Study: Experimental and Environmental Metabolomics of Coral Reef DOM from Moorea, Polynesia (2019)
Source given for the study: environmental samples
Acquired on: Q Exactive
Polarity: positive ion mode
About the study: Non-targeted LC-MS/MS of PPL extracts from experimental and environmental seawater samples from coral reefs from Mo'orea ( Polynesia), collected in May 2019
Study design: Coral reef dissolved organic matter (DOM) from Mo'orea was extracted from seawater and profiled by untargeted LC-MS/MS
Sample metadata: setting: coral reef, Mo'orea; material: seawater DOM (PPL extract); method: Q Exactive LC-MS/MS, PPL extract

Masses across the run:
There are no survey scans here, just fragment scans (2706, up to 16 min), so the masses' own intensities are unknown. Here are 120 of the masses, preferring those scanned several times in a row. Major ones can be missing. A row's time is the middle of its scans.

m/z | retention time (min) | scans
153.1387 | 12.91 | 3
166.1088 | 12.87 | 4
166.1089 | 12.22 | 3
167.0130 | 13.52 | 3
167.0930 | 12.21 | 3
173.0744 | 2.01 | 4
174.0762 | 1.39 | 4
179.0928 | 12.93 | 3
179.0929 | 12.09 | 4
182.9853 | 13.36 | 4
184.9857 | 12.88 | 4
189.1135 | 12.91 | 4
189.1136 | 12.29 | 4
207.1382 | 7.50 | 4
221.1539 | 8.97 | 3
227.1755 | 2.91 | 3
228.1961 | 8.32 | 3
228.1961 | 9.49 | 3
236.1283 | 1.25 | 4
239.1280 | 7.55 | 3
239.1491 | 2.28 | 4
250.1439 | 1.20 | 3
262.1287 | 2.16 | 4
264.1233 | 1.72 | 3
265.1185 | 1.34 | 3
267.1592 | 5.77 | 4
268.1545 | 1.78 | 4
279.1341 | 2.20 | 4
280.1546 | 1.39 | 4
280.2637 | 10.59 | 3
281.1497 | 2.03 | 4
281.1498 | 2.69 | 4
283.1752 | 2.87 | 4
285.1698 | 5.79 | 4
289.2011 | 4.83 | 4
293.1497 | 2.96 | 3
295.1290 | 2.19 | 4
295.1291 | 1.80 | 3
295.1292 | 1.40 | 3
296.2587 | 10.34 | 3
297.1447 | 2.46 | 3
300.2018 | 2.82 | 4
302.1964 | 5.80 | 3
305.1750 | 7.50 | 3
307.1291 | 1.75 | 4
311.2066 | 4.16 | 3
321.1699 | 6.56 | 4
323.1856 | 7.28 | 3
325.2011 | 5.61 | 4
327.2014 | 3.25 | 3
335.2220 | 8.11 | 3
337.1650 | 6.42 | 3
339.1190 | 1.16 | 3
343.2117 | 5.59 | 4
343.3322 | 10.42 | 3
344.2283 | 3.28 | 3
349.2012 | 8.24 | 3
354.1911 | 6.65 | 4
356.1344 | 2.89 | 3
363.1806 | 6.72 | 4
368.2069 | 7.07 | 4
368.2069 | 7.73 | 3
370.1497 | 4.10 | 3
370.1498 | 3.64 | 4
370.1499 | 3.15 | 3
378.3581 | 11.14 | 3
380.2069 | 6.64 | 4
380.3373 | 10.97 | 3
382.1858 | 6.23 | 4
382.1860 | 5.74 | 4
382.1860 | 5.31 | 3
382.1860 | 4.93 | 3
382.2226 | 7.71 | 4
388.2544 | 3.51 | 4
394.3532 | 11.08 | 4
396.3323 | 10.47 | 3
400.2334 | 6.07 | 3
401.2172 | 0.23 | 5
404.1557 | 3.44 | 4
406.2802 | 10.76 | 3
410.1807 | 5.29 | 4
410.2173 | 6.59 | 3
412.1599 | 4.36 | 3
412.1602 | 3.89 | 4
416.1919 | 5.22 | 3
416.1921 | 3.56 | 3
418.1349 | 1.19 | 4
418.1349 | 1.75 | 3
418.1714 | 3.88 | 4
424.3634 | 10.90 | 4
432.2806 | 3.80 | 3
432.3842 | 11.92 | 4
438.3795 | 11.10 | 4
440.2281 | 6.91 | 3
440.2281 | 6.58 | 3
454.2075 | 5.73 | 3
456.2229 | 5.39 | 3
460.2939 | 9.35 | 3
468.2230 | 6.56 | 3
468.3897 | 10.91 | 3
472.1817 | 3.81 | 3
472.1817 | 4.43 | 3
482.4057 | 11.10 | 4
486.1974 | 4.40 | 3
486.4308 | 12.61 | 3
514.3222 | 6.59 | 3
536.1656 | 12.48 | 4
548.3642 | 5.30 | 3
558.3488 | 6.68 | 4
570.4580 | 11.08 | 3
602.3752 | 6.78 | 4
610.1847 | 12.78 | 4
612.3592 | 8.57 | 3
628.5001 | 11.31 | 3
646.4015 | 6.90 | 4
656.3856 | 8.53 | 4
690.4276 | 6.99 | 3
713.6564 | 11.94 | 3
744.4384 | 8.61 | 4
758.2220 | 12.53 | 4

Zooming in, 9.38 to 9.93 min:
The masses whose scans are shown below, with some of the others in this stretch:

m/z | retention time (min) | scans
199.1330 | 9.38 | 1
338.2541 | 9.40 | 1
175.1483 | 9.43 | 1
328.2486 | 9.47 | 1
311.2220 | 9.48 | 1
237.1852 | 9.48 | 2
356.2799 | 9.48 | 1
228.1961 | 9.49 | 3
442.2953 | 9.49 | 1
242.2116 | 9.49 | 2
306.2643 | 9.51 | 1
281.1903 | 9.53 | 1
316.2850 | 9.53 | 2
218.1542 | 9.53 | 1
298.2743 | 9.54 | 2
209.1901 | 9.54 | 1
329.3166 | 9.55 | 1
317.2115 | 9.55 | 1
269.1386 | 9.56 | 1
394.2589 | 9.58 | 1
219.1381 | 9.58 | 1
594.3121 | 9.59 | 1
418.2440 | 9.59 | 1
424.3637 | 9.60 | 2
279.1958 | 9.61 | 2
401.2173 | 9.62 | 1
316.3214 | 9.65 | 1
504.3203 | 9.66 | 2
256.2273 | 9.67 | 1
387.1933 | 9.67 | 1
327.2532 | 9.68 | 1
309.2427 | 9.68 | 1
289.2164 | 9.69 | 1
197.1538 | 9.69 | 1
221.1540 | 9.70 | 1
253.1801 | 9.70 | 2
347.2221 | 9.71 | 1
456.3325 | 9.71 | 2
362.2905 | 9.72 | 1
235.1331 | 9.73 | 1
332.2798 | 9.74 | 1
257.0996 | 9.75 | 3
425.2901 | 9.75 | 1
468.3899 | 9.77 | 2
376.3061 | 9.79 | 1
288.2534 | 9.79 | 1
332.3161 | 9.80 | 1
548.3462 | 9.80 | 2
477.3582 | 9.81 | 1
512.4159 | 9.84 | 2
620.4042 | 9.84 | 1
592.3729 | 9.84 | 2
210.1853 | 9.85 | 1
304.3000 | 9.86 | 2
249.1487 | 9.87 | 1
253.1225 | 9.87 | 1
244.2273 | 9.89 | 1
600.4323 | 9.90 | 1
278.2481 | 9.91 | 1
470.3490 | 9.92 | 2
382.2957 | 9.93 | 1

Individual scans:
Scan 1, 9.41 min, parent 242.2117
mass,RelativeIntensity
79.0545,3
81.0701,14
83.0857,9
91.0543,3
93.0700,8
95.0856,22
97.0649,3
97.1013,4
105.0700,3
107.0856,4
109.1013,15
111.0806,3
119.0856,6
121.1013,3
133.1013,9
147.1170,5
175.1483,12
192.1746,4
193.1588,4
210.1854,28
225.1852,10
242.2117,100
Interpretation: The ion is C14H28NO2+.
Peak assignments: 242.2117 C14H28NO2+ precursor | 225.1852 C14H25O2+ (NH3 lost) | 210.1854 C13H24NO+ (CH4O lost) | 193.1588 C13H21O+ | 192.1746 C13H22N+ | 175.1483 C13H19+ | 147.1170 C11H15+ | 133.1013 C10H13+ | 121.1013 C9H13+ | 119.0856 C9H11+ | 111.0806 C7H11O+ | 109.1013 C8H13+ | 107.0856 C8H11+ | 105.0700 C8H9+ | 97.1013 C7H13+ | 97.0649 C6H9O+ | 95.0856 C7H11+ | 93.0700 C7H9+ | 91.0543 C7H7+ | 83.0857 C6H11+ | 81.0701 C6H9+ | 79.0545 C6H7+

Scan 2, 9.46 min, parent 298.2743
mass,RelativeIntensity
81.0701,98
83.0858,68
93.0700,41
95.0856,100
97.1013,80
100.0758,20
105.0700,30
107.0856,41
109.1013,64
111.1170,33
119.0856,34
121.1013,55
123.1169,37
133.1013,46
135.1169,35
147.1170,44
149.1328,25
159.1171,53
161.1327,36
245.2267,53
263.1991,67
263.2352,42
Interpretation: The ion is C18H36NO2+. Class: Fatty Acyls.
Chance of each structure for C18H35NO2 [M+H]+: CCCCCCCCCC(=O)CCCCCCCC(N)=O (in silico), p=17% | 8-(3-octyloxiran-2-yl)octanamide, CCCCCCCCC1OC1CCCCCCCC(N)=O, p=4% | none of these, p=79%
Peak assignments: 245.2267 C18H29+ (2 H2O + NH3 lost) | 161.1327 C12H17+ | 159.1171 C12H15+ | 149.1328 C11H17+ | 147.1170 C11H15+ | 135.1169 C10H15+ | 133.1013 C10H13+ | 123.1169 C9H15+ | 121.1013 C9H13+ | 119.0856 C9H11+ | 111.1170 C8H15+ | 109.1013 C8H13+ | 107.0856 C8H11+ | 105.0700 C8H9+ | 100.0758 C5H10NO+ | 97.1013 C7H13+ | 95.0856 C7H11+ | 93.0700 C7H9+ | 83.0858 C6H11+ | 81.0701 C6H9+

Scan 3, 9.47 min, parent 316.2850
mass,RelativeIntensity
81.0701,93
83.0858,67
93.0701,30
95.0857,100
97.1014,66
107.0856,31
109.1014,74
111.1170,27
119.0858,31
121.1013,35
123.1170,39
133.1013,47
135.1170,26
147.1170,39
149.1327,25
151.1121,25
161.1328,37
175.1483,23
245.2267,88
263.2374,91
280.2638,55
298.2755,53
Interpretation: The ion is C18H38NO3+.
Peak assignments: 280.2638 C18H34NO+ (2 H2O lost) | 263.2374 C18H31O+ (2 H2O + NH3 lost) | 245.2267 C18H29+ | 161.1328 C12H17+ | 151.1121 C10H15O+ | 149.1327 C11H17+ | 147.1170 C11H15+ | 135.1170 C10H15+ | 133.1013 C10H13+ | 123.1170 C9H15+ | 121.1013 C9H13+ | 119.0858 C9H11+ | 111.1170 C8H15+ | 109.1014 C8H13+ | 107.0856 C8H11+ | 97.1014 C7H13+ | 95.0857 C7H11+ | 93.0701 C7H9+ | 83.0858 C6H11+ | 81.0701 C6H9+

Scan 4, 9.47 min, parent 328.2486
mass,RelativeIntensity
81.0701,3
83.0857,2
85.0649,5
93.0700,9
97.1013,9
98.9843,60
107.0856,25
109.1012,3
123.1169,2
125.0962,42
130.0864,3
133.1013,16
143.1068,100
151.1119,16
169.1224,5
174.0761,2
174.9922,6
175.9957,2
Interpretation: Ion C18H34NO4+, likely [M+NH4]+ of C18H30O4; structure open.
Peak assignments: 169.1224 C10H17O2+ | 151.1119 C10H15O+ | 143.1068 C8H15O2+ | 133.1013 C10H13+ | 125.0962 C8H13O+ | 107.0856 C8H11+ | 97.1013 C7H13+ | 93.0700 C7H9+ | 85.0649 C5H9O+

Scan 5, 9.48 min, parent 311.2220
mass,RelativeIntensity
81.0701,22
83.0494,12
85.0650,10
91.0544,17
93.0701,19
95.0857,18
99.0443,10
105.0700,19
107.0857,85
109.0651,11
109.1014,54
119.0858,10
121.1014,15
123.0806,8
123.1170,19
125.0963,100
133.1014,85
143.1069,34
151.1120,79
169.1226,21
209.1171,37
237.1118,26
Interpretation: Elutes with scan 4, and together they fit one molecule, C18H30O4, as [M+NH4]+ there and [M+H]+ here. That would make the ion C18H31O4+.
Peak assignments: 209.1171 C12H17O3+ | 169.1226 C10H17O2+ | 151.1120 C10H15O+ | 143.1069 C8H15O2+ | 133.1014 C10H13+ | 125.0963 C8H13O+ | 123.1170 C9H15+ | 123.0806 C8H11O+ | 121.1014 C9H13+ | 119.0858 C9H11+ | 109.1014 C8H13+ | 109.0651 C7H9O+ | 107.0857 C8H11+ | 105.0700 C8H9+ | 99.0443 C5H7O2+ | 95.0857 C7H11+ | 93.0701 C7H9+ | 91.0544 C7H7+ | 85.0650 C5H9O+ | 83.0494 C5H7O+ | 81.0701 C6H9+

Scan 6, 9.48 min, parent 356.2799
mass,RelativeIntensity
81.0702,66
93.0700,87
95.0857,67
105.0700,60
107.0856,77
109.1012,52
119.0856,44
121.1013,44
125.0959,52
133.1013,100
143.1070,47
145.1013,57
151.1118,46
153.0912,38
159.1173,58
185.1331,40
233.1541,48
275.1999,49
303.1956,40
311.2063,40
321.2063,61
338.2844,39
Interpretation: Ion C20H38NO4+, likely [M+NH4]+ of C20H34O4; structure open. Class: Prenol lipids.
Peak assignments: 185.1331 C14H17+ | 159.1173 C12H15+ | 153.0912 C9H13O2+ | 151.1118 C10H15O+ | 145.1013 C11H13+ | 143.1070 C8H15O2+ | 133.1013 C10H13+ | 125.0959 C8H13O+ | 121.1013 C9H13+ | 119.0856 C9H11+ | 109.1012 C8H13+ | 107.0856 C8H11+ | 105.0700 C8H9+ | 95.0857 C7H11+ | 93.0700 C7H9+ | 81.0702 C6H9+

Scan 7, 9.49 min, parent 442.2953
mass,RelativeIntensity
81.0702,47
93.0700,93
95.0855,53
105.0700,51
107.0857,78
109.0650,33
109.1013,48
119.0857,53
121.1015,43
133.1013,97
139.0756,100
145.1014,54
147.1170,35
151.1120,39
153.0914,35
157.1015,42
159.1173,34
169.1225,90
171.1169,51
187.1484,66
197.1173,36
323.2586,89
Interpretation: Best ion formula, uncertain: C27H40NO4+.
Peak assignments: 323.2586 C20H35O3+ | 197.1173 C11H17O3+ | 187.1484 C14H19+ | 171.1169 C13H15+ | 169.1225 C10H17O2+ | 159.1173 C12H15+ | 157.1015 C12H13+ | 153.0914 C9H13O2+ | 151.1120 C10H15O+ | 147.1170 C11H15+ | 145.1014 C11H13+ | 139.0756 C8H11O2+ | 133.1013 C10H13+ | 121.1015 C9H13+ | 119.0857 C9H11+ | 109.1013 C8H13+ | 109.0650 C7H9O+ | 107.0857 C8H11+ | 105.0700 C8H9+ | 95.0855 C7H11+ | 93.0700 C7H9+ | 81.0702 C6H9+

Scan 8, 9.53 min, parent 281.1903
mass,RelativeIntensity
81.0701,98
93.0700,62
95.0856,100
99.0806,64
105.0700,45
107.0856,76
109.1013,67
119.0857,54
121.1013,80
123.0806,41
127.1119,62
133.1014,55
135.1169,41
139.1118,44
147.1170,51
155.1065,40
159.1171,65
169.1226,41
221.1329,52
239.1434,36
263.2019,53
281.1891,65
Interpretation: The ion is C20H25O+.
Peak assignments: 281.1891 C20H25O+ precursor | 239.1434 C17H19O+ (C3H6 lost) | 221.1329 C17H17+ (C3H8O lost) | 159.1171 C12H15+ | 147.1170 C11H15+ | 139.1118 C9H15O+ | 135.1169 C10H15+ | 133.1014 C10H13+ | 127.1119 C8H15O+ | 123.0806 C8H11O+ | 121.1013 C9H13+ | 119.0857 C9H11+ | 109.1013 C8H13+ | 107.0856 C8H11+ | 105.0700 C8H9+ | 99.0806 C6H11O+ | 95.0856 C7H11+ | 93.0700 C7H9+ | 81.0701 C6H9+

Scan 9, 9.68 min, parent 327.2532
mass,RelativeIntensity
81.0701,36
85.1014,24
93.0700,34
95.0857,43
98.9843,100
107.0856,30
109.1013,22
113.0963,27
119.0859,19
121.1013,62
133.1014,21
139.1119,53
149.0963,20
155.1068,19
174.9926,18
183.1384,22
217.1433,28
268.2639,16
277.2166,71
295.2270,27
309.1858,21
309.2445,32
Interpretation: Ion C19H35O4+, likely [M+H]+ of C19H34O4; structure open.
Peak assignments: 295.2270 C18H31O3+ (CH4O lost) | 277.2166 C18H29O2+ | 217.1433 C11H21O4+ | 183.1384 C11H19O2+ | 155.1068 C9H15O2+ | 149.0963 C10H13O+ | 139.1119 C9H15O+ | 133.1014 C10H13+ | 121.1013 C9H13+ | 119.0859 C9H11+ | 113.0963 C7H13O+ | 109.1013 C8H13+ | 107.0856 C8H11+ | 95.0857 C7H11+ | 93.0700 C7H9+ | 85.1014 C6H13+ | 81.0701 C6H9+

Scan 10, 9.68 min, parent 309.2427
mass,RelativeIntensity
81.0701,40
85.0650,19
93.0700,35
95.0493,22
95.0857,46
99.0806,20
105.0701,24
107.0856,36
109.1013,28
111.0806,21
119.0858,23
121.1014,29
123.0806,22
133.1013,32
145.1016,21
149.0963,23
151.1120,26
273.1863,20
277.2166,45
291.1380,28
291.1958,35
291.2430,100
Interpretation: Comes out with scan 9, and the two masses fit one molecule, C19H34O4, as [M+H]+ there and [M+H-H2O]+ here. Without that clue: Precursor loses CH4O to 277.2166. Small ions: 151.1120 C10H15O+, 149.0963 C10H13O+, 133.1013 C10H13+, 123.0806 C8H11O+, 121.1014 C9H13+, 119.0858 C9H11+, 111.0806 C7H11O+, 109.1013 C8H13+, 107.0856 C8H11+, 105.0701 C8H9+, 99.0806 C6H11O+, 95.0857 C7H11+, 95.0493 C6H7O+, 93.0700 C7H9+, 85.0650 C5H9O+, 81.0701 C6H9+.

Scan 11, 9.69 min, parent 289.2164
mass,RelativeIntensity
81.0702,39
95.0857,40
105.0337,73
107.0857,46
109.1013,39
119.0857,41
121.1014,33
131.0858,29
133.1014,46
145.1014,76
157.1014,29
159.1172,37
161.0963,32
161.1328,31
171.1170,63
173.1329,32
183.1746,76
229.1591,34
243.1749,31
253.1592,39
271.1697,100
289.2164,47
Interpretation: The ion is C19H29O2+.
Chance of each structure for C19H28O2 [M+H]+: Dehydroepiandrosterone, CC12CCC3C(CC=C4CC(O)CCC43C)C1CCC2=O, p=13% | dodec-2-enyl benzoate, CCCCCCCCCC=CCOC(=O)c1ccccc1, p=3% | cesputularin E, C=C1CCC2CCC=C(C(=O)CC(C)=CC(O)C1)C2(C)C, p=3% | none of these, p=81%
Peak assignments: 289.2164 C19H29O2+ precursor | 243.1749 C17H23O+ (C2H6O lost) | 229.1591 C16H21O+ (C3H8O lost) | 183.1746 C12H23O+ | 173.1329 C13H17+ | 171.1170 C13H15+ | 161.1328 C12H17+ | 161.0963 C11H13O+ | 159.1172 C12H15+ | 157.1014 C12H13+ | 145.1014 C11H13+ | 133.1014 C10H13+ | 131.0858 C10H11+ | 121.1014 C9H13+ | 119.0857 C9H11+ | 109.1013 C8H13+ | 107.0857 C8H11+ | 105.0337 C7H5O+ | 95.0857 C7H11+ | 81.0702 C6H9+

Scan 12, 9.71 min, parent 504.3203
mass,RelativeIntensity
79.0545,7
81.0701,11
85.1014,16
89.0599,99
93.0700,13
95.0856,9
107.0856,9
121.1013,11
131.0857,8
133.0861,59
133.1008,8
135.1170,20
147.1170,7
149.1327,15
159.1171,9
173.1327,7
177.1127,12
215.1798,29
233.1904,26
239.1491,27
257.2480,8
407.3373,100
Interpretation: Ion C22H50NO9S+, likely [M+NH4]+ of C22H46O9S; structure open.
Peak assignments: 407.3373 C22H47O6+ (H3NO3S lost) | 257.2480 C16H33O2+ | 239.1491 C10H23O6+ | 233.1904 C16H25O+ | 215.1798 C16H23+ | 177.1127 C8H17O4+ | 173.1327 C13H17+ | 159.1171 C12H15+ | 149.1327 C11H17+ | 147.1170 C11H15+ | 135.1170 C10H15+ | 133.1008 C10H13+ | 133.0861 C6H13O3+ | 131.0857 C10H11+ | 121.1013 C9H13+ | 107.0856 C8H11+ | 95.0856 C7H11+ | 93.0700 C7H9+ | 89.0599 C4H9O2+ | 85.1014 C6H13+ | 81.0701 C6H9+ | 79.0545 C6H7+

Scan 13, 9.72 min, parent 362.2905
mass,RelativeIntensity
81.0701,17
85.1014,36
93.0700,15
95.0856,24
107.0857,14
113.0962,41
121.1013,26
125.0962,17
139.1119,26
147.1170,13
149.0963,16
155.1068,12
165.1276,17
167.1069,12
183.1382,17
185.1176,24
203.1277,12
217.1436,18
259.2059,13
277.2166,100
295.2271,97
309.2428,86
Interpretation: A weak lead: FA 18:1;O3 methyl ester, C19H36O5, [M+NH4]+.
Peak assignments: 309.2428 C19H33O3+ (2 H2O + NH3 lost) | 295.2271 C18H31O3+ | 277.2166 C18H29O2+ | 259.2059 C18H27O+ | 217.1436 C11H21O4+ | 203.1277 C10H19O4+ | 185.1176 C10H17O3+ | 183.1382 C11H19O2+ | 167.1069 C10H15O2+ | 165.1276 C11H17O+ | 155.1068 C9H15O2+ | 149.0963 C10H13O+ | 147.1170 C11H15+ | 139.1119 C9H15O+ | 125.0962 C8H13O+ | 121.1013 C9H13+ | 113.0962 C7H13O+ | 107.0857 C8H11+ | 95.0856 C7H11+ | 93.0700 C7H9+ | 85.1014 C6H13+ | 81.0701 C6H9+

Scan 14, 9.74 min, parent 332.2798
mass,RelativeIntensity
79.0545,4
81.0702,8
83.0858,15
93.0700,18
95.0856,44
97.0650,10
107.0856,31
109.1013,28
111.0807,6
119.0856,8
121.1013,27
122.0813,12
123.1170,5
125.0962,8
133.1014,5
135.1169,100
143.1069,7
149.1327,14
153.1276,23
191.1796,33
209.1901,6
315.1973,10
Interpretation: Ion C18H38NO4+, likely [M+NH4]+ of C18H34O4; structure open.
Chance of each structure for C18H34O4 [M+NH4]+: CC(C)CC(C)(C#CC(C)(CC(C)C)OCCO)OCCO, p=29% | none of these, p=71%
Peak assignments: 153.1276 C10H17O+ | 149.1327 C11H17+ | 143.1069 C8H15O2+ | 135.1169 C10H15+ | 133.1014 C10H13+ | 125.0962 C8H13O+ | 123.1170 C9H15+ | 121.1013 C9H13+ | 119.0856 C9H11+ | 111.0807 C7H11O+ | 109.1013 C8H13+ | 107.0856 C8H11+ | 97.0650 C6H9O+ | 95.0856 C7H11+ | 93.0700 C7H9+ | 83.0858 C6H11+ | 81.0702 C6H9+

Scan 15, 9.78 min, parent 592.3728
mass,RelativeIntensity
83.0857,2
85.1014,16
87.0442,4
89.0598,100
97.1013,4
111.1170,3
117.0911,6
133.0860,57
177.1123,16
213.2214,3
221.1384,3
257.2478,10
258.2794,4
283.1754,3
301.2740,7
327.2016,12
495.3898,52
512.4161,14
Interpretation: [M+NH4]+ of C26H54O11S; a weak lead is CCCCCCCCCCCCOCCOCCOCCOCCOCCOCCOCCOS(=O)(=O)O or something close to it. Class: Organic sulfuric acids and derivatives.
Peak assignments: 495.3898 C26H55O8+ (H3NO3S lost) | 327.2016 C14H31O8+ | 301.2740 C18H37O3+ | 258.2794 C16H36NO+ | 257.2478 C16H33O2+ | 177.1123 C8H17O4+ | 133.0860 C6H13O3+ | 117.0911 C6H13O2+ | 97.1013 C7H13+ | 89.0598 C4H9O2+ | 87.0442 C4H7O2+ | 85.1014 C6H13+

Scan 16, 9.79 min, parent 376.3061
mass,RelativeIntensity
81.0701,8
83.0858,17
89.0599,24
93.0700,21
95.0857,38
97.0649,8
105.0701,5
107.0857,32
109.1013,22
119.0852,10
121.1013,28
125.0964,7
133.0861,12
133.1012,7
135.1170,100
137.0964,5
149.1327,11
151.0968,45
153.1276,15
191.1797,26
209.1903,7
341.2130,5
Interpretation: Ion C20H42NO5+, likely [M+NH4]+ of C20H38O5; structure open.
Peak assignments: 191.1797 C14H23+ | 153.1276 C10H17O+ | 151.0968 C6H15O4+ | 149.1327 C11H17+ | 137.0964 C9H13O+ | 135.1170 C10H15+ | 133.1012 C10H13+ | 125.0964 C8H13O+ | 121.1013 C9H13+ | 119.0852 C9H11+ | 109.1013 C8H13+ | 107.0857 C8H11+ | 105.0701 C8H9+ | 97.0649 C6H9O+ | 95.0857 C7H11+ | 93.0700 C7H9+ | 83.0858 C6H11+ | 81.0701 C6H9+

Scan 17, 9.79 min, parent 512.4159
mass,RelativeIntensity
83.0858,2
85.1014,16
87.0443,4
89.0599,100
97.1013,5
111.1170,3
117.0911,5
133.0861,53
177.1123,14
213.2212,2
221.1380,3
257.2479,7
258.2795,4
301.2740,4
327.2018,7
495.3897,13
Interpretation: Likely Dodecylheptaglycol, CCCCCCCCCCCCOCCOCCOCCOCCOCCOCCOCCO or a close isomer (C26H54O8, [M+NH4]+). Class: Organooxygen compounds.
Peak assignments: 495.3897 C26H55O8+ (NH3 lost) | 327.2018 C14H31O8+ | 257.2479 C16H33O2+ | 177.1123 C8H17O4+ | 133.0861 C6H13O3+ | 117.0911 C6H13O2+ | 97.1013 C7H13+ | 89.0599 C4H9O2+ | 87.0443 C4H7O2+ | 85.1014 C6H13+

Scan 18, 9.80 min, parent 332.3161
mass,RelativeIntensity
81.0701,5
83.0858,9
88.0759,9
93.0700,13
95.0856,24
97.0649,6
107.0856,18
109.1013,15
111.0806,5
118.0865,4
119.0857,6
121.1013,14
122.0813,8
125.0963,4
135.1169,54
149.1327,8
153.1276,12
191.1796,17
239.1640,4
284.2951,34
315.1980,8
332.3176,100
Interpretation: Best ion formula, uncertain: C19H42NO3+. This scan alone may not settle the call.
Peak assignments: 332.3176 C19H42NO3+ precursor | 284.2951 C18H38NO+ (CH4O2 lost) | 153.1276 C10H17O+ | 149.1327 C11H17+ | 135.1169 C10H15+ | 125.0963 C8H13O+ | 122.0813 C4H12NO3+ | 121.1013 C9H13+ | 119.0857 C9H11+ | 118.0865 C5H12NO2+ | 111.0806 C7H11O+ | 109.1013 C8H13+ | 107.0856 C8H11+ | 97.0649 C6H9O+ | 95.0856 C7H11+ | 93.0700 C7H9+ | 88.0759 C4H10NO+ | 83.0858 C6H11+ | 81.0701 C6H9+

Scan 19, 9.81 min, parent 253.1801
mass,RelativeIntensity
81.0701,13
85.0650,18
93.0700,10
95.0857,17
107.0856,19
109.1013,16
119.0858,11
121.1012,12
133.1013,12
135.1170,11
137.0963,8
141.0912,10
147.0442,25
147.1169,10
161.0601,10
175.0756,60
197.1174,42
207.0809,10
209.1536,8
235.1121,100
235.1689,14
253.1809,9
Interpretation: Ion C15H25O3+, likely [M+H]+ of C15H24O3; structure open.
Peak assignments: 253.1809 C15H25O3+ precursor | 235.1689 C15H23O2+ (H2O lost) | 209.1536 C13H21O2+ (C2H4O lost) | 197.1174 C11H17O3+ (C4H8 lost) | 147.1169 C11H15+ | 141.0912 C8H13O2+ | 137.0963 C9H13O+ | 135.1170 C10H15+ | 133.1013 C10H13+ | 121.1012 C9H13+ | 119.0858 C9H11+ | 109.1013 C8H13+ | 107.0856 C8H11+ | 95.0857 C7H11+ | 93.0700 C7H9+ | 85.0650 C5H9O+ | 81.0701 C6H9+

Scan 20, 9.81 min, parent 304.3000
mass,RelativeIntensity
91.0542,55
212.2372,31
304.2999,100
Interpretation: Benzododecinium, CCCCCCCCCCCC[N+](C)(C)Cc1ccccc1 or a close isomer (C21H38N, [M]+). Class: Benzene and substituted derivatives.
Peak assignments: 304.2999 C21H38N+ precursor | 212.2372 C14H30N+ (C7H8 lost) | 91.0542 C7H7+

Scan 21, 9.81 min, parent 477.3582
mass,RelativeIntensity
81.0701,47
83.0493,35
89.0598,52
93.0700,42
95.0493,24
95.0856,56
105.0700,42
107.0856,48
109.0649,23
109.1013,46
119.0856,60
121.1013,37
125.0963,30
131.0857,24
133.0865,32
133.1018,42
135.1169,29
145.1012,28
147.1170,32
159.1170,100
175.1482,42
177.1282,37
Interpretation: Ion C29H49O5+, likely [M+H]+ of C29H48O5; structure open.
Peak assignments: 177.1282 C12H17O+ | 175.1482 C13H19+ | 159.1170 C12H15+ | 147.1170 C11H15+ | 145.1012 C11H13+ | 135.1169 C10H15+ | 133.1018 C10H13+ | 131.0857 C10H11+ | 125.0963 C8H13O+ | 121.1013 C9H13+ | 119.0856 C9H11+ | 109.1013 C8H13+ | 109.0649 C7H9O+ | 107.0856 C8H11+ | 105.0700 C8H9+ | 95.0856 C7H11+ | 95.0493 C6H7O+ | 93.0700 C7H9+ | 83.0493 C5H7O+ | 81.0701 C6H9+

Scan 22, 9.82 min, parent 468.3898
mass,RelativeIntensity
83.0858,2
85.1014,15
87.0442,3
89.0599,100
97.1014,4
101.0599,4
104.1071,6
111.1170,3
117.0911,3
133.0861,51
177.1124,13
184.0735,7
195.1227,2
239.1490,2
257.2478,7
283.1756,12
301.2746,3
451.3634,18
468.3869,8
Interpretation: Ion C24H54NO7+, likely [M+NH4]+ of C24H50O7; structure open. Class: Organooxygen compounds.
Chance of each structure for C24H50O7 [M+NH4]+: Hexaethylene glycol monododecyl ether, CCCCCCCCCCCCOCCOCCOCCOCCOCCOCCO, p=38% | CCCCCCCCCCC(C)OCCOCCOCCOCCOCCOCCO (in silico), p=5% | none of these, p=57%
Peak assignments: 468.3869 C24H54NO7+ precursor | 451.3634 C24H51O7+ (NH3 lost) | 283.1756 C12H27O7+ | 257.2478 C16H33O2+ | 101.0599 C5H9O2+ | 97.1014 C7H13+ | 85.1014 C6H13+

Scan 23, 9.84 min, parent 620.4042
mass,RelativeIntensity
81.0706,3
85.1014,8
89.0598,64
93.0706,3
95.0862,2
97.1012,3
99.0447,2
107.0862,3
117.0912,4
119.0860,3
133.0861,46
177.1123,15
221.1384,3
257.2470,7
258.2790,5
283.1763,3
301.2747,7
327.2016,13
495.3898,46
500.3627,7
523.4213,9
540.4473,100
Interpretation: The ion is C28H62NO11S+. Class: Organic sulfuric acids and derivatives. This scan alone may not settle the call.
Peak assignments: 523.4213 C28H59O8+ (H3NO3S lost) | 495.3898 C26H55O8+ | 327.2016 C14H31O8+ | 301.2747 C18H37O3+ | 258.2790 C16H36NO+ | 257.2470 C16H33O2+ | 177.1123 C8H17O4+ | 133.0861 C6H13O3+ | 89.0598 C4H9O2+ | 85.1014 C6H13+

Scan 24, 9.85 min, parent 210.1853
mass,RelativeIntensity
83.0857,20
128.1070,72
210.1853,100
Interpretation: Ion C13H24NO+, likely [M+H]+ of C13H23NO; structure open.
Chance of each structure for C13H23NO [M+H]+: N,N-dicyclohexylformamide, O=CN(C1CCCCC1)C1CCCCC1, p=40% | N-cyclohexylcyclohexanecarboxamide, O=C(NC1CCCCC1)C1CCCCC1, p=7% | none of these, p=53%
Peak assignments: 210.1853 C13H24NO+ precursor | 128.1070 C7H14NO+ (C6H10 lost) | 83.0857 C6H11+

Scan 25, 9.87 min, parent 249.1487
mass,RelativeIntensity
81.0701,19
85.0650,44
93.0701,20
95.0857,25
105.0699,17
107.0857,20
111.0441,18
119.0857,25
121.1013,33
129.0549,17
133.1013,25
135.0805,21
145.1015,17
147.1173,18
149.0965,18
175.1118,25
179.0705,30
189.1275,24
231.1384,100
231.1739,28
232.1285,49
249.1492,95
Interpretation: Ion C15H21O3+, likely [M+H]+ of C15H20O3; structure open.
Peak assignments: 249.1492 C15H21O3+ precursor | 231.1384 C15H19O2+ (H2O lost) | 189.1275 C13H17O+ (C2H4O2 lost) | 179.0705 C10H11O3+ (C5H10 lost) | 175.1118 C12H15O+ (C3H6O2 lost) | 149.0965 C10H13O+ | 147.1173 C11H15+ | 145.1015 C11H13+ | 135.0805 C9H11O+ | 133.1013 C10H13+ | 129.0549 C6H9O3+ | 121.1013 C9H13+ | 119.0857 C9H11+ | 111.0441 C6H7O2+ | 107.0857 C8H11+ | 105.0699 C8H9+ | 95.0857 C7H11+ | 93.0701 C7H9+ | 85.0650 C5H9O+ | 81.0701 C6H9+

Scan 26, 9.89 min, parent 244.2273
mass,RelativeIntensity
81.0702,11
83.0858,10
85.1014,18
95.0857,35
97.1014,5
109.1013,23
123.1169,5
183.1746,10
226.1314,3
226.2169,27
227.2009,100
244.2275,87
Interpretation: [M+H]+ of C14H29NO2; a weak lead is N-lauroylethanolamine, CCCCCCCCCCCC(=O)NCCO or something close to it. Class: Organonitrogen compounds.
Peak assignments: 244.2275 C14H30NO2+ precursor | 227.2009 C14H27O2+ (NH3 lost) | 226.2169 C14H28NO+ (H2O lost) | 183.1746 C12H23O+ (C2H7NO lost) | 123.1169 C9H15+ | 109.1013 C8H13+ | 97.1014 C7H13+ | 95.0857 C7H11+ | 85.1014 C6H13+ | 83.0858 C6H11+ | 81.0702 C6H9+

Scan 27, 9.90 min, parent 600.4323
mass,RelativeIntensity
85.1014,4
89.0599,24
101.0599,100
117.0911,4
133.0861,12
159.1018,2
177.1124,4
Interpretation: Ion C29H62NO11+, likely [M+NH4]+ of C29H58O11; structure open.
Peak assignments: 133.0861 C6H13O3+ | 101.0599 C5H9O2+ | 89.0599 C4H9O2+

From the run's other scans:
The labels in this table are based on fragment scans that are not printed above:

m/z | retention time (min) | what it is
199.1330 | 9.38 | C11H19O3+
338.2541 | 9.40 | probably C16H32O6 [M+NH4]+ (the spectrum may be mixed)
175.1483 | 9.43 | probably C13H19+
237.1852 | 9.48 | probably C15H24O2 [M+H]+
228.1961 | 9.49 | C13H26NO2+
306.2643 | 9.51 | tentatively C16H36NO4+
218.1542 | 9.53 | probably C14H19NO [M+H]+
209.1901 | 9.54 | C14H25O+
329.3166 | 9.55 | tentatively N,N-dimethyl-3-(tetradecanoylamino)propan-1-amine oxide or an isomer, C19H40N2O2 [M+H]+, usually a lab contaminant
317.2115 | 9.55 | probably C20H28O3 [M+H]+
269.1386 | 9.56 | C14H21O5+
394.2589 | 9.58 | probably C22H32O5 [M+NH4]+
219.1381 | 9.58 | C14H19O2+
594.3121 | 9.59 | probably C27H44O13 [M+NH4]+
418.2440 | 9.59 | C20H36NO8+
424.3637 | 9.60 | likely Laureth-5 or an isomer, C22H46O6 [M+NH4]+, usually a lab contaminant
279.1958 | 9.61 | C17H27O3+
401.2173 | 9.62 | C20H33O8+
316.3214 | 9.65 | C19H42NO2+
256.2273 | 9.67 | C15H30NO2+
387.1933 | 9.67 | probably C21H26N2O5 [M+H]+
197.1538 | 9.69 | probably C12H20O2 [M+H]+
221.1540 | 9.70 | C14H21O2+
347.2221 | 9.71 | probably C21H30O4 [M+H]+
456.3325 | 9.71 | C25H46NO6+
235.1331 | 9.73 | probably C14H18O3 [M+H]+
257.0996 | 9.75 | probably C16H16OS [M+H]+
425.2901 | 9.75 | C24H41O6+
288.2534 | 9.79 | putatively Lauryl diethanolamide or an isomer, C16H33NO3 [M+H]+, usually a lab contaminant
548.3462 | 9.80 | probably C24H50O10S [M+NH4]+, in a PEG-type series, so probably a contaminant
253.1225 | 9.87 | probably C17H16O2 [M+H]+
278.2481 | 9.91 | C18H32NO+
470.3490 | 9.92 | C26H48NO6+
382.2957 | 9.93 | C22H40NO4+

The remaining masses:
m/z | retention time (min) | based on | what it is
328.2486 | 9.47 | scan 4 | probably C18H30O4 [M+NH4]+
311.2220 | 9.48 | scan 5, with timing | probably [M+H]+ of the molecule that gives 328.2486 (C18H30O4)
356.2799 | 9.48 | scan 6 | probably C20H34O4 [M+NH4]+
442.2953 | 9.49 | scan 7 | tentatively C27H40NO4+
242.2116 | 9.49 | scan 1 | C14H28NO2+
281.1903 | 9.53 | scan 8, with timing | probably [M+H-2H2O]+ of the molecule that gives 317.2115 (C20H28O3)
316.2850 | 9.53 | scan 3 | C18H38NO3+
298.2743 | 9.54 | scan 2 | C18H36NO2+
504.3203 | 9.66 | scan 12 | probably C22H46O9S [M+NH4]+, in a PEG-type series, so probably a contaminant
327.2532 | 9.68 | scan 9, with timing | probably [M+H-H2O]+ of the molecule that gives 362.2905 (tentatively FA 18:1;O3 methyl ester)
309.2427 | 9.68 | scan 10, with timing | probably [M+H-2H2O]+ of the molecule that gives 362.2905 (tentatively FA 18:1;O3 methyl ester)
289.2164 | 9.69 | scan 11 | C19H29O2+
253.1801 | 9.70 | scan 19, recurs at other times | probably C15H24O3 [M+H]+ (perhaps background, or a peak's tail)
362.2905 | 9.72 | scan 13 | tentatively FA 18:1;O3 methyl ester, C19H36O5 [M+NH4]+
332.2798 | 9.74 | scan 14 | probably C18H34O4 [M+NH4]+
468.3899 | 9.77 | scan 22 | probably C24H50O7 [M+NH4]+, in a PEG-type series, so probably a contaminant
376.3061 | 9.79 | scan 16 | probably C20H38O5 [M+NH4]+
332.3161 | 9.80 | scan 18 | tentatively C19H42NO3+
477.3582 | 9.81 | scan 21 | probably C29H48O5 [M+H]+
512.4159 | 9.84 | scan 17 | likely Dodecylheptaglycol or an isomer, C26H54O8 [M+NH4]+, usually a lab contaminant
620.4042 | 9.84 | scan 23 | probably C28H62NO11S+
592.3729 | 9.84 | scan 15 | tentatively CCCCCCCCCCCCOCCOCCOCCOCCOCCOCCOCCOS(=O)(=O)O or an isomer, C26H54O11S [M+NH4]+, usually a lab contaminant
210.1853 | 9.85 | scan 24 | probably C13H23NO [M+H]+
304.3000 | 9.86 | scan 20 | Benzododecinium or an isomer, C21H38N [M]+, usually a lab contaminant
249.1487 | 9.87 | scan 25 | probably C15H20O3 [M+H]+
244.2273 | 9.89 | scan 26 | tentatively N-lauroylethanolamine or an isomer, C14H29NO2 [M+H]+
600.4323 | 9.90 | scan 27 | probably C29H58O11 [M+NH4]+

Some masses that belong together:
- At 9.47 min, 2 masses probably come from one molecule, C18H30O4: 328.2486 [M+NH4]+ and 311.2220 [M+H]+.
- At 9.55 min, 2 masses probably come from one molecule, C20H28O3: 317.2115 [M+H]+ and 281.1903 [M+H-2H2O]+.
- At 9.72 min, 3 masses probably come from one molecule, tentatively FA 18:1;O3 methyl ester (C19H36O5): 362.2905 [M+NH4]+, 327.2532 [M+H-H2O]+ and 309.2427 [M+H-2H2O]+.